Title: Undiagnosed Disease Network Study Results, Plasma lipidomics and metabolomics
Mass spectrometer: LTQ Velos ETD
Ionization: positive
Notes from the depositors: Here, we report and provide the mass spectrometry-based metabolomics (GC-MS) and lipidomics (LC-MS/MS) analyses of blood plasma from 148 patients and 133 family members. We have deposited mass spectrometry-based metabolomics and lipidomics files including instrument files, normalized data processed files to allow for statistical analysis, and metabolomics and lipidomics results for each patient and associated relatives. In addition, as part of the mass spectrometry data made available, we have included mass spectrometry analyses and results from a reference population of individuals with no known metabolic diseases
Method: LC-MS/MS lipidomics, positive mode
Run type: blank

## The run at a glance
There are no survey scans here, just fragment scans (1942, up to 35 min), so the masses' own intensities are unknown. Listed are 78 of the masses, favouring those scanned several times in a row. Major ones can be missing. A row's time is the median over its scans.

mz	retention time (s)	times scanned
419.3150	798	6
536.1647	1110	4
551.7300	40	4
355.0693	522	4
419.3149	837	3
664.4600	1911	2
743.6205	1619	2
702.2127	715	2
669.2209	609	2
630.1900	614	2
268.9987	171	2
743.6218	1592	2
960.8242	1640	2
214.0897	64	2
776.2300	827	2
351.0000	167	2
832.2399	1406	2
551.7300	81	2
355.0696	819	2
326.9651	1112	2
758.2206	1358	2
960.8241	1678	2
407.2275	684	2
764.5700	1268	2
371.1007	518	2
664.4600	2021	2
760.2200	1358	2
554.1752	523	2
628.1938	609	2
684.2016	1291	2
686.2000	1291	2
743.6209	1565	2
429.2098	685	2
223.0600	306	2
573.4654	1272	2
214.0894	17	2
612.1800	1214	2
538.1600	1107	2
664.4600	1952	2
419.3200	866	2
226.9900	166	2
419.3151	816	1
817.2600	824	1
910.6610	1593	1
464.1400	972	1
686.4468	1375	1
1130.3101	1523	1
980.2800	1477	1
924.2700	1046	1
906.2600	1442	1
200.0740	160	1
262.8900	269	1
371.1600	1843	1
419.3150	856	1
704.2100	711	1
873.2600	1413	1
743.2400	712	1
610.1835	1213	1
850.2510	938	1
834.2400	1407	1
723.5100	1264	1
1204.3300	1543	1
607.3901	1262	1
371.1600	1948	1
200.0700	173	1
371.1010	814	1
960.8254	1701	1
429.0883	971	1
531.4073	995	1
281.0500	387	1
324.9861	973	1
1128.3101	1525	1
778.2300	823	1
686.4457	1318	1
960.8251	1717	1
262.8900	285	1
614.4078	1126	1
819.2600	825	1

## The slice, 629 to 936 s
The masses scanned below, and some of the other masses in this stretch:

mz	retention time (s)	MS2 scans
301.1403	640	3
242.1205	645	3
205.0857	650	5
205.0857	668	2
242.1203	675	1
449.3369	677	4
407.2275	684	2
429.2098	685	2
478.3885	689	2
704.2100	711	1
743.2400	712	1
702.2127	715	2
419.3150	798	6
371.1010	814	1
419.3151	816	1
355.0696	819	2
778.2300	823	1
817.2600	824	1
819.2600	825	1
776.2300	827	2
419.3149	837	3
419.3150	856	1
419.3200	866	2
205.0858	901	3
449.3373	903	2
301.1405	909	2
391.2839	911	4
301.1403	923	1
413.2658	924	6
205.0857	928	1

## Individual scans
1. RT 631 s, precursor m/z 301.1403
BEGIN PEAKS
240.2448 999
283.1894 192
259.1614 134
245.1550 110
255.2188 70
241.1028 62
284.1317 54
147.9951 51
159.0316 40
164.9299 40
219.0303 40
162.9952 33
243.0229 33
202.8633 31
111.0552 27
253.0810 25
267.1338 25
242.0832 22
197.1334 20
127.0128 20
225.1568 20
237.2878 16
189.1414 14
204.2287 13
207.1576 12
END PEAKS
The ion is C16H22NaO4+. This ion alone may not settle the call.

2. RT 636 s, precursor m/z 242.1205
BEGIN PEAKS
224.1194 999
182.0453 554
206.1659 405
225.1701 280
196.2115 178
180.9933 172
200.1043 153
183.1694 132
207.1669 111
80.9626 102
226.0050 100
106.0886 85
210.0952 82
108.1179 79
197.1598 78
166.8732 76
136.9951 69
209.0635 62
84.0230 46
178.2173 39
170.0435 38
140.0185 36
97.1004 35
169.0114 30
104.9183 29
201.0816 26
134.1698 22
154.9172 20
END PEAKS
Tentative composition C12H20NO2S+. This scan alone may not settle the call. Much of the strong signal is not assigned to this ion.

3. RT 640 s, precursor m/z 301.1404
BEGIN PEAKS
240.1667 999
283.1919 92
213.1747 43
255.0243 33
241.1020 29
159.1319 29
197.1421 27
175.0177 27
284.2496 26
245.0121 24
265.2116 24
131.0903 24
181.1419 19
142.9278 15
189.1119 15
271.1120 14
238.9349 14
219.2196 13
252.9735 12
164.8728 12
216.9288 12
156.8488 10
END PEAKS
Tentative composition C16H22NaO4+. This scan alone may not settle the call.

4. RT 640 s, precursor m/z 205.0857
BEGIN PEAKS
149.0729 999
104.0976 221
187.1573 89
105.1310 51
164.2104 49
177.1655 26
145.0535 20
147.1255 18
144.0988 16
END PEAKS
Tentative composition C12H13O3+. This scan alone may not settle the call. Much of the strong signal is not assigned to this ion.

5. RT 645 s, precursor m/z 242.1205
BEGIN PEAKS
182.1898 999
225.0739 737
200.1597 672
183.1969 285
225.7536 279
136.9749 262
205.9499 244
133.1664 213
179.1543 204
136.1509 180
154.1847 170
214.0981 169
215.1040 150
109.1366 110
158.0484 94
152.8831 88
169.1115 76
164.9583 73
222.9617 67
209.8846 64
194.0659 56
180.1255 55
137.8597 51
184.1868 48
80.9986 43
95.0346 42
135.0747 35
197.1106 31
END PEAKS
Tentative composition C12H20NO2S+. This scan alone may not settle the call. Much of the strong signal is not assigned to this ion.

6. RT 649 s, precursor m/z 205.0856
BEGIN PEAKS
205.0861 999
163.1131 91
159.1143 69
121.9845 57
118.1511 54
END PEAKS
Tentative composition C12H13O3+. This scan alone may not settle the call.

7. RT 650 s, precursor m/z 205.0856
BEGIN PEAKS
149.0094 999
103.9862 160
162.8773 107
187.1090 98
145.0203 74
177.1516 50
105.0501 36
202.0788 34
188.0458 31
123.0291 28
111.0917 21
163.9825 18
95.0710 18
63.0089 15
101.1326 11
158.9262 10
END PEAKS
Tentative composition C12H13O3+. This scan alone may not settle the call. Much of the strong signal is not assigned to this ion.

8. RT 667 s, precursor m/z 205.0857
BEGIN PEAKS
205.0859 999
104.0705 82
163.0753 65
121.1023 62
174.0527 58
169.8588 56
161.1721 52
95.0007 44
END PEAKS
Tentative composition C12H13O3+. This scan alone may not settle the call.

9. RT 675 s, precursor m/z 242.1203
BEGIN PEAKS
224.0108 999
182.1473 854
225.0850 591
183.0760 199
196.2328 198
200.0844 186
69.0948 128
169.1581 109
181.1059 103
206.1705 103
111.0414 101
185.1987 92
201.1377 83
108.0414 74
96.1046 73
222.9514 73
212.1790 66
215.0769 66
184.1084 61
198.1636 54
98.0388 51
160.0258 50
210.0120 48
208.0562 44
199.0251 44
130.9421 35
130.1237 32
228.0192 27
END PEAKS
Tentative composition C12H20NO2S+. This scan alone may not settle the call. Much of the strong signal is not assigned to this ion.

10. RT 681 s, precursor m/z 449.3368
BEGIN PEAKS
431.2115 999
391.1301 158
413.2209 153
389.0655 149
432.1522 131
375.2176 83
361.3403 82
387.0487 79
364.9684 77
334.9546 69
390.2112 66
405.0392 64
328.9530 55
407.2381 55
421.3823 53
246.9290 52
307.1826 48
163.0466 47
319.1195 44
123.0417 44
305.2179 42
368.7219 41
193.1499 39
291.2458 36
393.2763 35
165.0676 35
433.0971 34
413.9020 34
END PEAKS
Tentative composition C26H45N2O4+. This scan alone may not settle the call. Much of the strong signal is not assigned to this ion.

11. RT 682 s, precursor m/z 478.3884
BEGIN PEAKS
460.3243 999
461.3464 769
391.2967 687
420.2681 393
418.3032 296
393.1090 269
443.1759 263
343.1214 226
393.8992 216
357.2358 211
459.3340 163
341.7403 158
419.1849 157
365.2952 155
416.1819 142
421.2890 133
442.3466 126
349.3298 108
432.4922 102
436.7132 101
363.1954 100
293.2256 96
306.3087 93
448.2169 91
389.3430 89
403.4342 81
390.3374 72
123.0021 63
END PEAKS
Tentative composition C29H52NO4+. This scan alone may not settle the call. Much of the strong signal is not assigned to this ion.

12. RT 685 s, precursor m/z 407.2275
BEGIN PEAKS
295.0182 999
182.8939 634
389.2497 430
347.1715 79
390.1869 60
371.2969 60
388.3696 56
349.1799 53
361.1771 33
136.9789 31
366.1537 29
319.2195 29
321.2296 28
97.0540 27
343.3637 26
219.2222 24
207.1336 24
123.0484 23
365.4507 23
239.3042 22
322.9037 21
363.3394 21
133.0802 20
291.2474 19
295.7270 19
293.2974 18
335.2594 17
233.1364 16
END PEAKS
The ion is C20H39O4S2+. This scan alone may not settle the call. Much of the strong signal is not assigned to this ion.

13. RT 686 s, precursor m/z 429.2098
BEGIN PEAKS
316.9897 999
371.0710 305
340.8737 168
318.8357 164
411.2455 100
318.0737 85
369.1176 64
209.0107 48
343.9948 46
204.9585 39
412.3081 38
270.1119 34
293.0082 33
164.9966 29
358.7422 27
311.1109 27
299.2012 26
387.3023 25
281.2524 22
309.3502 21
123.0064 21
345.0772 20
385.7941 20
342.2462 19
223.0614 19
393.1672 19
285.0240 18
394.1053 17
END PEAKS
Tentative composition C20H38NaO4S2+. This ion alone may not settle the call. Much of the strong signal is not assigned to this ion.

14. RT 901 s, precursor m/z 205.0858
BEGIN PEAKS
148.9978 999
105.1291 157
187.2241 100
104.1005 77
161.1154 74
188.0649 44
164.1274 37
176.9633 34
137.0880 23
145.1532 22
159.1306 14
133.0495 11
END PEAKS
Tentative composition C12H13O3+. This scan alone may not settle the call. Much of the strong signal is not assigned to this ion.

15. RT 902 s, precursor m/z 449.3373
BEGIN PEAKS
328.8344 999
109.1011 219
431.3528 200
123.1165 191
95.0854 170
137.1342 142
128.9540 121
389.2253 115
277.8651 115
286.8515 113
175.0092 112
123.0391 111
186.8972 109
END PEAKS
Tentative composition C26H45N2O4+. This scan alone may not settle the call.

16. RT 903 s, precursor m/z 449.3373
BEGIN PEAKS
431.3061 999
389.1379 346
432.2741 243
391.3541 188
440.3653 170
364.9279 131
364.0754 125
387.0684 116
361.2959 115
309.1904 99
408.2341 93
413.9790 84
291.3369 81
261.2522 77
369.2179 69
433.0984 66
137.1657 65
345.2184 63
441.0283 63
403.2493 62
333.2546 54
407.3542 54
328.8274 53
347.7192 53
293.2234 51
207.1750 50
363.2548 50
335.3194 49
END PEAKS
Tentative composition C26H45N2O4+. This scan alone may not settle the call.

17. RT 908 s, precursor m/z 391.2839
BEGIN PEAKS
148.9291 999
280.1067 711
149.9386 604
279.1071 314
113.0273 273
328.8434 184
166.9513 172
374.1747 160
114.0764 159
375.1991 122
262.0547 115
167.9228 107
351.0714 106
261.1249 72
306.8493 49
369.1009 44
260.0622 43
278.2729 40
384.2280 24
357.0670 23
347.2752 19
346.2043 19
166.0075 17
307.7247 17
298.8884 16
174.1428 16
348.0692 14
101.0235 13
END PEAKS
Tentative composition C24H39O4+. This scan alone may not settle the call. Much of the strong signal is not assigned to this ion.

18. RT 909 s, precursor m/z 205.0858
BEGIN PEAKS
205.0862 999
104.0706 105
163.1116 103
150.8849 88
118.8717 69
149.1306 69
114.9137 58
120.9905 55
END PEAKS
Tentative composition C12H13O3+. This scan alone may not settle the call.

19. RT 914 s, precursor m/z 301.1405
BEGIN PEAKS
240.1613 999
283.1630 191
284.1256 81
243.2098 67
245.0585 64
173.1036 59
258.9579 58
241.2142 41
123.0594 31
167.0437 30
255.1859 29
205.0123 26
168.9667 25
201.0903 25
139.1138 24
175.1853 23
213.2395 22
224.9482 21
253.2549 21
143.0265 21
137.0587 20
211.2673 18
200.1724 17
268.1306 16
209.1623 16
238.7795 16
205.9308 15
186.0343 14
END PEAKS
Tentative composition C16H22NaO4+. This ion alone may not settle the call.

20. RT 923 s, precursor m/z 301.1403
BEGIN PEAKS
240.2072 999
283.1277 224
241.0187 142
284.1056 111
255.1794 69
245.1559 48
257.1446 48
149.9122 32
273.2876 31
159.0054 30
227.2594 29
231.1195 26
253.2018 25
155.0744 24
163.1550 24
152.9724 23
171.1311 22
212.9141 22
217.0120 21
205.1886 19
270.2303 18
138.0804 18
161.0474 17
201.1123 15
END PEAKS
The ion is C16H22NaO4+. This ion alone may not settle the call.

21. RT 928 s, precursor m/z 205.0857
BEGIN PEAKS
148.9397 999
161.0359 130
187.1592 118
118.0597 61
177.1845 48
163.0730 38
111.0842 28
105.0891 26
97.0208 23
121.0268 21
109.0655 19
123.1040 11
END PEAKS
Tentative composition C12H13O3+. This scan alone may not settle the call. Much of the strong signal is not assigned to this ion.

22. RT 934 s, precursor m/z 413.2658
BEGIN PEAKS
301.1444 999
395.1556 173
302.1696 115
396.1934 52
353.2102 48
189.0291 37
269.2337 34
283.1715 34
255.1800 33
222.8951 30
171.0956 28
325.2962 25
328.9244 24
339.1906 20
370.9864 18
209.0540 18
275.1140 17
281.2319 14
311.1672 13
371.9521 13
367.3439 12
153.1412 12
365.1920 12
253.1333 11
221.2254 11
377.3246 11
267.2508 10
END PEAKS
Tentative composition C24H38NaO4+.

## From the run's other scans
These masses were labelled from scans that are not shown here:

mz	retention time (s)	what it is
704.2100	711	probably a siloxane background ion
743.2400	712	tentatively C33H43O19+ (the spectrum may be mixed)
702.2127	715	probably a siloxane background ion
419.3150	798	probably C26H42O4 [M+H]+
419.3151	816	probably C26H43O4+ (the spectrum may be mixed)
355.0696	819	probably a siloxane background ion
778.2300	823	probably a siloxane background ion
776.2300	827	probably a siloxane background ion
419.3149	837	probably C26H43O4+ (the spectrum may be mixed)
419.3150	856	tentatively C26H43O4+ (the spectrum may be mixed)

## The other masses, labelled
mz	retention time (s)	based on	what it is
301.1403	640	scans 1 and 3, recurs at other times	probably C16H22NaO4+ (perhaps background, or a peak's tail)
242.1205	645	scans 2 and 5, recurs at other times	tentatively C12H20NO2S+ (the spectrum may be mixed) (perhaps background, or a peak's tail)
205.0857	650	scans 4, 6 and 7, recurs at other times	tentatively C12H13O3+ (the spectrum may be mixed) (perhaps background, or a peak's tail)
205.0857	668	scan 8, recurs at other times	tentatively C12H13O3+ (perhaps background, or a peak's tail)
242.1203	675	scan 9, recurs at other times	tentatively C12H20NO2S+ (the spectrum may be mixed) (perhaps background, or a peak's tail)
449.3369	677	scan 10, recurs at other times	tentatively C26H45N2O4+ (the spectrum may be mixed) (perhaps background, or a peak's tail)
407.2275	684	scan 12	probably C20H39O4S2+ (the spectrum may be mixed)
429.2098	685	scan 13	tentatively C20H38NaO4S2+ (the spectrum may be mixed)
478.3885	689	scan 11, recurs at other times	tentatively C29H52NO4+ (the spectrum may be mixed) (perhaps background, or a peak's tail)
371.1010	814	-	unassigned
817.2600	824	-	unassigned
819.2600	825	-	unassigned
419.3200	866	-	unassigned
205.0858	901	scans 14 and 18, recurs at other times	tentatively C12H13O3+ (the spectrum may be mixed) (perhaps background, or a peak's tail)
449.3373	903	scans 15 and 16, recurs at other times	tentatively C26H45N2O4+ (perhaps background, or a peak's tail)
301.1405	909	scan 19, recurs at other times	tentatively C16H22NaO4+ (perhaps background, or a peak's tail)
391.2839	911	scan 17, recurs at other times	tentatively C24H39O4+ (the spectrum may be mixed) (perhaps background, or a peak's tail)
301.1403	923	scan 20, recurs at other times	probably C16H22NaO4+ (perhaps background, or a peak's tail)
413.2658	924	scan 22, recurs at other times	tentatively C24H38NaO4+ (perhaps background, or a peak's tail)
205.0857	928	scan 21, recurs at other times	tentatively C12H13O3+ (the spectrum may be mixed) (perhaps background, or a peak's tail)